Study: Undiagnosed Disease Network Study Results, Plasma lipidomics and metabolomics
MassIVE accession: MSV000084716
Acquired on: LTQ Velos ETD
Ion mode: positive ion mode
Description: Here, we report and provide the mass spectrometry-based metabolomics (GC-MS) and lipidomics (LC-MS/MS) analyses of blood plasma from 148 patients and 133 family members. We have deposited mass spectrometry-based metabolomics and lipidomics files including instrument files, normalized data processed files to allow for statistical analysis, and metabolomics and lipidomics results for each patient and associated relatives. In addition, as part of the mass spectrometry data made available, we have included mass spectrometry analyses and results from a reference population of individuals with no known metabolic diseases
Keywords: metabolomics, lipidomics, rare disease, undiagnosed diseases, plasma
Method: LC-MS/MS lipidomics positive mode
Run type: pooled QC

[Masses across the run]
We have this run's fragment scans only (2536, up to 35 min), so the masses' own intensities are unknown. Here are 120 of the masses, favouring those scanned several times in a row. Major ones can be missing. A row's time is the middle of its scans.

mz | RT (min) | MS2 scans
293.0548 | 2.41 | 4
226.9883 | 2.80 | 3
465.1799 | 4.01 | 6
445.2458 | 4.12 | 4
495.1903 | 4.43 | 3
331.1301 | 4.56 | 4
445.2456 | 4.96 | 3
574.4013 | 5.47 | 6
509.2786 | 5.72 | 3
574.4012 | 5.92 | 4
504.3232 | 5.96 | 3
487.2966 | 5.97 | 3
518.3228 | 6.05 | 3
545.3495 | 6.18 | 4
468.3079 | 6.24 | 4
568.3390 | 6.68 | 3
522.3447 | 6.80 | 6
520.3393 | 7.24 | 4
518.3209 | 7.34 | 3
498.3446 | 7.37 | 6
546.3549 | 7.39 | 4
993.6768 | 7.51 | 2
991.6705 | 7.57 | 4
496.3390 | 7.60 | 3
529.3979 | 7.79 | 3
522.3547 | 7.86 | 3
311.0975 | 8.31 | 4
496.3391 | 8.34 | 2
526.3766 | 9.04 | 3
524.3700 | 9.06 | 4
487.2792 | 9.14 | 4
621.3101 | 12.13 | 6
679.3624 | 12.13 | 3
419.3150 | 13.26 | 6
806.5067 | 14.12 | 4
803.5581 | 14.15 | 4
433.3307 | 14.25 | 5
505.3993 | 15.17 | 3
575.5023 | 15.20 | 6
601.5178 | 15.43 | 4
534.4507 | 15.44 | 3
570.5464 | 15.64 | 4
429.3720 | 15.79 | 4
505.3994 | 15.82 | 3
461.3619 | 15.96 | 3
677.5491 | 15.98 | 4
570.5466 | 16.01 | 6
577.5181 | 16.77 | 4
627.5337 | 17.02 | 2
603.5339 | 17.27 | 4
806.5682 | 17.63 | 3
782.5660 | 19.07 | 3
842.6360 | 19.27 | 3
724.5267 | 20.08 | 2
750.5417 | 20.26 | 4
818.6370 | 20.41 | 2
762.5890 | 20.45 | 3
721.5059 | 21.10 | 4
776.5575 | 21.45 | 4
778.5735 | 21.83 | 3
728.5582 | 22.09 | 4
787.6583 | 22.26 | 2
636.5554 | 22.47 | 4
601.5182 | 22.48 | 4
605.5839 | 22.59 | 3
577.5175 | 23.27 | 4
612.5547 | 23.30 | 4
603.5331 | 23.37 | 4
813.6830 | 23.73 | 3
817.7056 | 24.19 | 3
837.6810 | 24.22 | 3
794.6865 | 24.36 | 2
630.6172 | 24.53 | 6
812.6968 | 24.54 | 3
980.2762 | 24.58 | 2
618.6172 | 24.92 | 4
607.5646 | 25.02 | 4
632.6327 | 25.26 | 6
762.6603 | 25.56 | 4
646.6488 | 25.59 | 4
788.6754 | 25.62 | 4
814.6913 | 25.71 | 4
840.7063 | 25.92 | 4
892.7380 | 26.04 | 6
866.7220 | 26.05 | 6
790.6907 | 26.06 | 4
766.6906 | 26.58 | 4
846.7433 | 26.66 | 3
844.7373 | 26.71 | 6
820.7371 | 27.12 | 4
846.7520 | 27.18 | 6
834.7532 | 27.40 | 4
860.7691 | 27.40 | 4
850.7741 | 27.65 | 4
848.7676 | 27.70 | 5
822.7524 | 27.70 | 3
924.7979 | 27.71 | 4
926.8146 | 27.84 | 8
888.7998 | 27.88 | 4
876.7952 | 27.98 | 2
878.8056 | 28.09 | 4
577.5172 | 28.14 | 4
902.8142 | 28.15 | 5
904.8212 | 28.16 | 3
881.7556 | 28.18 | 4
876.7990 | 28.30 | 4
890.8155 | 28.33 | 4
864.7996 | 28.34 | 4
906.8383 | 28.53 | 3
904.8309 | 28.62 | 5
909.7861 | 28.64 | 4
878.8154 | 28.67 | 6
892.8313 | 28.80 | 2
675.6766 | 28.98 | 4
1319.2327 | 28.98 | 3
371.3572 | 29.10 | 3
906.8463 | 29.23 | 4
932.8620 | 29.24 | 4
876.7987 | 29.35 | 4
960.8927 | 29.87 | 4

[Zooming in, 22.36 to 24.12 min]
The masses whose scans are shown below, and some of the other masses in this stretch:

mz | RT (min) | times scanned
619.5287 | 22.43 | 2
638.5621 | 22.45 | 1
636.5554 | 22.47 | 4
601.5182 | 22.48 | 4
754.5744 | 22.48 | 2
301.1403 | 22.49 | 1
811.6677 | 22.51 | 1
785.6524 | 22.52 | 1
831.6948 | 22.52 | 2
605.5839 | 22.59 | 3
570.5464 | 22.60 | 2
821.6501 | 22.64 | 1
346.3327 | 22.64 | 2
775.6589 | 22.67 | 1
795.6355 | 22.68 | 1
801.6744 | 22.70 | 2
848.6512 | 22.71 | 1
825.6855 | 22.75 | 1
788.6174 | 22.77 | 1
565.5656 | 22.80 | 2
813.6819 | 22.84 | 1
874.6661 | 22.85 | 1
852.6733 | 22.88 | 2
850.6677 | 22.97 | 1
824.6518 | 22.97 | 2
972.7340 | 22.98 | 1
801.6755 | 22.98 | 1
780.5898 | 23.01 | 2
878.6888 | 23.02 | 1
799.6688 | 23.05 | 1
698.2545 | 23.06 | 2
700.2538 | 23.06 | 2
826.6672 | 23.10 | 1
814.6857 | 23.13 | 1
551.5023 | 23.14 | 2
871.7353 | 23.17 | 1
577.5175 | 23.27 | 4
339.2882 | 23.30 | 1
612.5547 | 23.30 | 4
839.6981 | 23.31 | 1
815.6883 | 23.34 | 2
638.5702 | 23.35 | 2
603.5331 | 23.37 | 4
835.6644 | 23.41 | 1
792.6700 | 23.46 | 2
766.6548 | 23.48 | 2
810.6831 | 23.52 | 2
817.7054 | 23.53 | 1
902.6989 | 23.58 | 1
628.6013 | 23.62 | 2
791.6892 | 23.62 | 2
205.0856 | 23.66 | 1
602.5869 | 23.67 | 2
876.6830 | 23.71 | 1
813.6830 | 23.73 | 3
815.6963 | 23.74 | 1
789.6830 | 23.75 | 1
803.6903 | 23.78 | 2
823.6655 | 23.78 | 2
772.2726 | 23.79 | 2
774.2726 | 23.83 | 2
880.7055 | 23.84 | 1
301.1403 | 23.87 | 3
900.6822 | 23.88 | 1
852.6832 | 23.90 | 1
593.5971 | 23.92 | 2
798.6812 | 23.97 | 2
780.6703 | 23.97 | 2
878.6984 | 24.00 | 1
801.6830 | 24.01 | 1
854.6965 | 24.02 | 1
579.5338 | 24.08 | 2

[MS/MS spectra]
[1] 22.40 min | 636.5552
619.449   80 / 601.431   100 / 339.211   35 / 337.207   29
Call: Tentative composition C39H74NO5+. A better scan would help confirm this. Much of the strong signal is not assigned to this ion.

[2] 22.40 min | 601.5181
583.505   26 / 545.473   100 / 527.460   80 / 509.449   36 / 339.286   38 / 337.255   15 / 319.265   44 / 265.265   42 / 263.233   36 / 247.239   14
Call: Tentative composition C39H69O4+.

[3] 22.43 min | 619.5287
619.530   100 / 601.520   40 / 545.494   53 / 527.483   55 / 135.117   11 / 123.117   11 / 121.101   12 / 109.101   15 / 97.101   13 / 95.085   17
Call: Ion C39H71O5+, likely [M+H]+ of C39H70O5; structure open.
Peak formulas, by exact mass: m/z 95.085 C7H11+ | m/z 97.101 C7H13+ | m/z 109.101 C8H13+ | m/z 121.101 C9H13+ | m/z 123.117 C9H15+ | m/z 135.117 C10H15+ | m/z 527.483 C36H63O2+ loss of C3H8O3 | m/z 545.494 C36H65O3+ loss of C3H6O2 | m/z 601.520 C39H69O4+ loss of H2O | m/z 619.530 precursor

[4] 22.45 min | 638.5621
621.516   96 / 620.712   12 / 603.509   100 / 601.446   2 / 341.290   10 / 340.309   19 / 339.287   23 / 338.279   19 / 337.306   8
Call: Tentative composition C39H74NO5+. The selected precursor is its M+2 isotope peak.

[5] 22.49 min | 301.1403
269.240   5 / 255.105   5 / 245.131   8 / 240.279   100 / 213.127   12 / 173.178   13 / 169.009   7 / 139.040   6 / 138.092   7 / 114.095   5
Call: Ion formula C16H22NaO4+; adduct and structure open. Another ion of the same compound would help confirm this.

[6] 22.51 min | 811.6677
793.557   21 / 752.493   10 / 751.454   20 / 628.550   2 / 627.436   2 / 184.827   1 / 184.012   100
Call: Tentative composition C47H92N2O6P+. A better scan would help confirm this.

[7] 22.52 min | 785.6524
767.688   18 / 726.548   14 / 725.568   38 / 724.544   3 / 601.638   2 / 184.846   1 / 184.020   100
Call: Tentative composition C45H90N2O6P+. A better scan would help confirm this. Much of the strong signal is not assigned to this ion.

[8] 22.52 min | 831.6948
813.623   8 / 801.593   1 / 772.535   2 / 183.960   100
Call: Tentative composition C47H96N2O7P+. A better scan would help confirm this.

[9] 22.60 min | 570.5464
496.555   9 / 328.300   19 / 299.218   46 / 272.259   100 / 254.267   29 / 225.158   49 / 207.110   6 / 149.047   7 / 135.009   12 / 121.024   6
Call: Tentative composition C35H72NO4+. A better scan would help confirm this.

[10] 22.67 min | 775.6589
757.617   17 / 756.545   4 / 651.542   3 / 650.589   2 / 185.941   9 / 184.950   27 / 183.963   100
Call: Tentative composition C44H90N2O6P+. The selected precursor is its M+2 isotope peak.

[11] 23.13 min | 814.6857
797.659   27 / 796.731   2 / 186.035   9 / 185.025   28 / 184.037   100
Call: A weak lead: SM 42:2;O2, C47H93N2O6P, [M+H]+. The selected precursor is its M+1 isotope peak.

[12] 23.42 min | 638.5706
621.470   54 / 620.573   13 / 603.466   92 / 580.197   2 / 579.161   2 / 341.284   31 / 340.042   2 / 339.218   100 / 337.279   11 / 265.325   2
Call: Tentative composition C39H76NO5+. A better scan would help confirm this. Much of the strong signal is not assigned to this ion.

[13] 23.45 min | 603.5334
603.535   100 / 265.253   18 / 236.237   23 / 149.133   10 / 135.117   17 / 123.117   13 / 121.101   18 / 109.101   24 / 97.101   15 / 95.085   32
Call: Ion C39H71O4+, likely [M+H-H2O]+ of C39H72O5; structure open. Class: Glycerolipids.
Peak formulas, by exact mass: m/z 95.085 C7H11+ | m/z 97.101 C7H13+ | m/z 109.101 C8H13+ | m/z 121.101 C9H13+ | m/z 123.117 C9H15+ | m/z 135.117 C10H15+ | m/z 149.133 C11H17+ | m/z 265.253 C18H33O+ | m/z 603.535 precursor

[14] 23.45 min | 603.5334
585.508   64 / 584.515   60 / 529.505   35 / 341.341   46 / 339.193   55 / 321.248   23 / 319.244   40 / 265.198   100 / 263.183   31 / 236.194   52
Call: Ion formula C39H71O4+; adduct and structure open. A better scan would help confirm this. Much of the strong signal is not assigned to this ion.

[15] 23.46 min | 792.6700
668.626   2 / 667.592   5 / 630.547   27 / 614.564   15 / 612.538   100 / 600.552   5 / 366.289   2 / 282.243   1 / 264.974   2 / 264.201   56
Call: Ion formula C48H90NO7+; adduct and structure open. A better scan would help confirm this.

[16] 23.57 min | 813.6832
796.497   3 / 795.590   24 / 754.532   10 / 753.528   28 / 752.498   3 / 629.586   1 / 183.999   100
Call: Tentative composition C47H94N2O6P+.

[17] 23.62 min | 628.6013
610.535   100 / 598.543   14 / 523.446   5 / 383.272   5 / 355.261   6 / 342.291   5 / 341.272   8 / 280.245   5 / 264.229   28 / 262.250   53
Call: Ion formula C42H78NO2+; adduct and structure open. A better scan would help confirm this. Much of the strong signal is not assigned to this ion.

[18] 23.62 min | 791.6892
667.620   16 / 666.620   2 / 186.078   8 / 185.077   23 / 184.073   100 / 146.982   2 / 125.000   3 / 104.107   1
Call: A weak lead: SM 40:0;O2, C45H93N2O6P, [M+H]+. The selected precursor is its M+2 isotope peak.

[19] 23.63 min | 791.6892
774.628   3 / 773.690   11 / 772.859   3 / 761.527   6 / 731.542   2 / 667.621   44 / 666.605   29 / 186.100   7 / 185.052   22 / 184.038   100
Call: Tentative composition C45H94N2O6P+. The selected precursor is its M+2 isotope peak.

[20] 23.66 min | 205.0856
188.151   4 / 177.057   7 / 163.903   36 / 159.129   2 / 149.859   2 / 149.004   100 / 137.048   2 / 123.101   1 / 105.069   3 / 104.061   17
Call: Tentative composition C12H13O3+. A better scan would help confirm this. Much of the strong signal is not assigned to this ion.

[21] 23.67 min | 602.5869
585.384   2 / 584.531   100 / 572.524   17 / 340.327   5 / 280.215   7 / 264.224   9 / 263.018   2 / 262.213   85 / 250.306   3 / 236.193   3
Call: Likely inorganic or metal-containing ion.

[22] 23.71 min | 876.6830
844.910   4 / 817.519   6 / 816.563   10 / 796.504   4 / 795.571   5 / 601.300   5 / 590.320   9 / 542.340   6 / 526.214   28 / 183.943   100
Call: Tentative composition C52H95NO7P+. A better scan would help confirm this. Much of the strong signal is not assigned to this ion.

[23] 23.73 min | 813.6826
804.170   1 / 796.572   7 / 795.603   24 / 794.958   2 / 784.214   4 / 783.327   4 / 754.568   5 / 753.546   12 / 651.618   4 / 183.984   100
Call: Tentative composition C47H94N2O6P+. A better scan would help confirm this. Much of the strong signal is not assigned to this ion.

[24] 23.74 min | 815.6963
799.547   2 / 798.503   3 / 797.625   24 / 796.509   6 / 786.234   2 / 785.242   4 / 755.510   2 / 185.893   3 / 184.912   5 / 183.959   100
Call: Ion formula C47H96N2O6P+; adduct and structure open. Much of the strong signal is not assigned to this ion.

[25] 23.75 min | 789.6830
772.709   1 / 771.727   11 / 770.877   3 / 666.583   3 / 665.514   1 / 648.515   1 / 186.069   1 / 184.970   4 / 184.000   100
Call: A weak lead: SM 40:0;O2, C45H93N2O6P, [M+H]+.
Peak formulas, by exact mass: m/z 184.000 C3H7NO6P+

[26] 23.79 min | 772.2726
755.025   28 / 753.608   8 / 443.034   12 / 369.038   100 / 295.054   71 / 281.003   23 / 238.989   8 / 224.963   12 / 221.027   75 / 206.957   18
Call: Likely siloxane background ion. A better scan would help confirm this.

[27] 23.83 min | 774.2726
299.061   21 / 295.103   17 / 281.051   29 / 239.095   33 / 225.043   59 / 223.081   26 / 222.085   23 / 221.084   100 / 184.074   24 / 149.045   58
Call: Low-mass fragments fit 149.045 C5H9O5+. No formula scored well. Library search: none.

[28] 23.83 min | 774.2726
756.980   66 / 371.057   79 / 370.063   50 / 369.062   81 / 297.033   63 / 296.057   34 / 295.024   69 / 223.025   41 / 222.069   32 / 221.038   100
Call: Likely siloxane background ion. A better scan would help confirm this.

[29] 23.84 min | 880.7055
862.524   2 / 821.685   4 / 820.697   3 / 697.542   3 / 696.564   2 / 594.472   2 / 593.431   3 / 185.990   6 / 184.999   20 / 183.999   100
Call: Tentative composition C52H97NO7P+. The selected precursor is its M+2 isotope peak.

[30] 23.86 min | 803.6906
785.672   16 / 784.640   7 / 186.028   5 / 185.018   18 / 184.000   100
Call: Tentative composition C46H94N2O6P+. The selected precursor is its M+2 isotope peak.

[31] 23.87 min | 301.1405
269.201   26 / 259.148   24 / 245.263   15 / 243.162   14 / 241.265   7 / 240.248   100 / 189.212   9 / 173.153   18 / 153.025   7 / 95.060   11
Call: Ion formula C16H22NaO4+; adduct and structure open. Another ion of the same compound would help confirm this.

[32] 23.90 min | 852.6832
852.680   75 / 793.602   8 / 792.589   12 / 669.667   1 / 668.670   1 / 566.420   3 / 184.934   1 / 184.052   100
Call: Probably PC O-42:4, C50H94NO7P, as [M+H]+. A better scan would help confirm this.

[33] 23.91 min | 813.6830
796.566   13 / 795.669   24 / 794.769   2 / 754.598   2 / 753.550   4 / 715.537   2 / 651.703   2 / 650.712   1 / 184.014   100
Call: Ion formula C47H94N2O6P+; adduct and structure open. A better scan would help confirm this.

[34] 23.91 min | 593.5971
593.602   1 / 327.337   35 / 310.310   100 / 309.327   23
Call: Likely CCCCCCCCCCCCCCCCCC(=O)NCCNC(=O)CCCCCCCCCCCCCCCCC or a close isomer (C38H76N2O2, [M+H]+). Class: Fatty Acyls.
Peak formulas, by exact mass: m/z 309.327 C20H41N2+ | m/z 310.310 C20H40NO+ | m/z 327.337 C20H43N2O+ | m/z 593.602 precursor

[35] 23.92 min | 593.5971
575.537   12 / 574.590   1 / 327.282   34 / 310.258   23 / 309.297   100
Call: Tentative composition C38H77N2O2+. A better scan would help confirm this. Much of the strong signal is not assigned to this ion.

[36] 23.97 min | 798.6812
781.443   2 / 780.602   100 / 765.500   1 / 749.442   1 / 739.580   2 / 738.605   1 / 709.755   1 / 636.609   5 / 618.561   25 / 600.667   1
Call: Ion formula C47H92NO8+; adduct and structure open. A better scan would help confirm this.

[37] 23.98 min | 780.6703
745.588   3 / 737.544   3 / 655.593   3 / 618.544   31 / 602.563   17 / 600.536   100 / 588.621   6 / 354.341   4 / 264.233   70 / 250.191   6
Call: Ion formula C47H90NO7+; adduct and structure open. A better scan would help confirm this.
Peak formulas, by exact mass: m/z 264.233 C17H30NO+ | m/z 602.563 C40H74O3+• | m/z 618.544 C39H72NO4+ loss of C8H18O3

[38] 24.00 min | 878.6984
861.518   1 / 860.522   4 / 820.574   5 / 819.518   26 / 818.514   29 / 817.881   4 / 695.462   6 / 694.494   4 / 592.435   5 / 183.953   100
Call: Tentative composition C52H97NO7P+. A better scan would help confirm this. Much of the strong signal is not assigned to this ion.

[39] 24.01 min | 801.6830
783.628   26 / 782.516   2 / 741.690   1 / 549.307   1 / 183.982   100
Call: Tentative composition C46H94N2O6P+. Much of the strong signal is not assigned to this ion.

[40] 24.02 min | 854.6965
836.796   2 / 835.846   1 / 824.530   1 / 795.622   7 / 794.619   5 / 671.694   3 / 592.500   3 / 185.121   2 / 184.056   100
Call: Tentative composition C50H97NO7P+. A better scan would help confirm this.

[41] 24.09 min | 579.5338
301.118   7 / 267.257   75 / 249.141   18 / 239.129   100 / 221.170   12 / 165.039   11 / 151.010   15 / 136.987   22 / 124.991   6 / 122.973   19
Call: Ion formula C37H71O4+; adduct and structure open. A better scan would help confirm this.

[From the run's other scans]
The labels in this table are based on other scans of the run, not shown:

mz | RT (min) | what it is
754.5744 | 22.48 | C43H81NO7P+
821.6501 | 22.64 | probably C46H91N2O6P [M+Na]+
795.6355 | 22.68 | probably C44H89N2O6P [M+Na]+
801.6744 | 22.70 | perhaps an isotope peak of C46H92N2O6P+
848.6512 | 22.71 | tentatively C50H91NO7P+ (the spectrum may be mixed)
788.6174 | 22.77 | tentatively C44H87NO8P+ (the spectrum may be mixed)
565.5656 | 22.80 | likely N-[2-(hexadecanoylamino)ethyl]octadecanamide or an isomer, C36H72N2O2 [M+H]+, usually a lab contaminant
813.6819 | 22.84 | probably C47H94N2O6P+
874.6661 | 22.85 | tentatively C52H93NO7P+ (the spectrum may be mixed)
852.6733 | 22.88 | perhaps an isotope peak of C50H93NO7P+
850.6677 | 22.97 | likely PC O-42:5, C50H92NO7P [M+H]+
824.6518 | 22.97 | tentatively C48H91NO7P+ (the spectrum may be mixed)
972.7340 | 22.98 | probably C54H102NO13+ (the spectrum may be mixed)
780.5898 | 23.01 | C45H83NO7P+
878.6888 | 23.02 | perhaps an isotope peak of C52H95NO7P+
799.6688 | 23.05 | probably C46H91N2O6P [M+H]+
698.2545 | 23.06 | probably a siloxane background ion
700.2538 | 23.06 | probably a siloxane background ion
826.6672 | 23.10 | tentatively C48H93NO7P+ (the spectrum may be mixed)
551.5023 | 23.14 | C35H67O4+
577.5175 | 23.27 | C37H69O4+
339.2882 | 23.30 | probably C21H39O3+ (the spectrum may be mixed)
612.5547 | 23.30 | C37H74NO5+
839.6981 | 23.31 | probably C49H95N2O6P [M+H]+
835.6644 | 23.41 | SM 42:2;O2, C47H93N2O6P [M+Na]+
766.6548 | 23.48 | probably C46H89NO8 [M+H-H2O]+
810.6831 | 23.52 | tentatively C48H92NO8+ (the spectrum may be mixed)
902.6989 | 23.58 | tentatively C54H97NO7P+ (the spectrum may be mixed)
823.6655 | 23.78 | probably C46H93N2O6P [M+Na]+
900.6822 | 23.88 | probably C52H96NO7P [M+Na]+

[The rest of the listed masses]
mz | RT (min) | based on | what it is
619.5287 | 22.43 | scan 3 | probably C39H70O5 [M+H]+
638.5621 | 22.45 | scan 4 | perhaps an isotope peak of C39H74NO5+
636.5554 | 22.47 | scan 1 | tentatively C39H74NO5+ (the spectrum may be mixed)
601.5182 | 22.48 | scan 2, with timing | probably [M+H-H2O]+ of the molecule that gives 619.5287 (C39H70O5)
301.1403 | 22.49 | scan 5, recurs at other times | probably C16H22NaO4+ (perhaps background, or a peak's tail)
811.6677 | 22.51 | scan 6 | tentatively C47H92N2O6P+
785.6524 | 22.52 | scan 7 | tentatively C45H90N2O6P+ (the spectrum may be mixed)
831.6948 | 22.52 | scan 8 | tentatively C47H96N2O7P+
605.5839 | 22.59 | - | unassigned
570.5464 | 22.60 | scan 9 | tentatively C35H72NO4+
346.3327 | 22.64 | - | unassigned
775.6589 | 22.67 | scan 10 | perhaps an isotope peak of C44H90N2O6P+
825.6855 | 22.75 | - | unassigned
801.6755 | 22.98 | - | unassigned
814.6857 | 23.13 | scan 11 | perhaps an isotope peak of C47H94N2O6P+
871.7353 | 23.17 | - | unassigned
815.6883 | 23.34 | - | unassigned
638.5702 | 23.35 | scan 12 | tentatively C39H76NO5+ (the spectrum may be mixed)
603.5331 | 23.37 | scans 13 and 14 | probably C39H72O5 [M+H-H2O]+
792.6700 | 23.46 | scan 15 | probably C48H90NO7+
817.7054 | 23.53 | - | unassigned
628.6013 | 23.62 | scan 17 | probably C42H78NO2+ (the spectrum may be mixed)
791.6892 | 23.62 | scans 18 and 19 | perhaps an isotope peak of C45H94N2O6P+
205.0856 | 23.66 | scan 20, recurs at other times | tentatively C12H13O3+ (the spectrum may be mixed) (perhaps background, or a peak's tail)
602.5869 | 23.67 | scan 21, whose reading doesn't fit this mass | unassigned
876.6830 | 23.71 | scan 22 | tentatively C52H95NO7P+ (the spectrum may be mixed)
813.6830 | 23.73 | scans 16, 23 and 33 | tentatively C47H94N2O6P+
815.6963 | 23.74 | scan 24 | probably C47H96N2O6P+ (the spectrum may be mixed)
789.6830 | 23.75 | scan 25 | tentatively SM 40:0;O2, C45H93N2O6P [M+H]+
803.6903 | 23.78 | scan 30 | perhaps an isotope peak of C46H94N2O6P+
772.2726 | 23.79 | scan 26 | probably a siloxane background ion
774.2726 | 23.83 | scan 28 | probably a siloxane background ion
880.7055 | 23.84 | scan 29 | perhaps an isotope peak of C52H97NO7P+
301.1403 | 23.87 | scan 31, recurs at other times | probably C16H22NaO4+ (perhaps background, or a peak's tail)
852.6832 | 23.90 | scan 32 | likely PC O-42:4, C50H94NO7P [M+H]+
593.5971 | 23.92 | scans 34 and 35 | likely CCCCCCCCCCCCCCCCCC(=O)NCCNC(=O)CCCCCCCCCCCCCCCCC or an isomer, C38H76N2O2 [M+H]+, usually a lab contaminant
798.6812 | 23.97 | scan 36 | probably C47H92NO8+
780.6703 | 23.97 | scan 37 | probably C47H90NO7+
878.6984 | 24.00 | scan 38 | tentatively C52H97NO7P+ (the spectrum may be mixed)
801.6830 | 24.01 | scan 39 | tentatively C46H94N2O6P+ (the spectrum may be mixed)
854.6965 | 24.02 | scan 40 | tentatively C50H97NO7P+
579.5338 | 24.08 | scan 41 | probably C37H71O4+

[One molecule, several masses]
- At 22.43 min, 2 masses probably come from one molecule, C39H70O5: 619.5287 [M+H]+ and 601.5182 [M+H-H2O]+.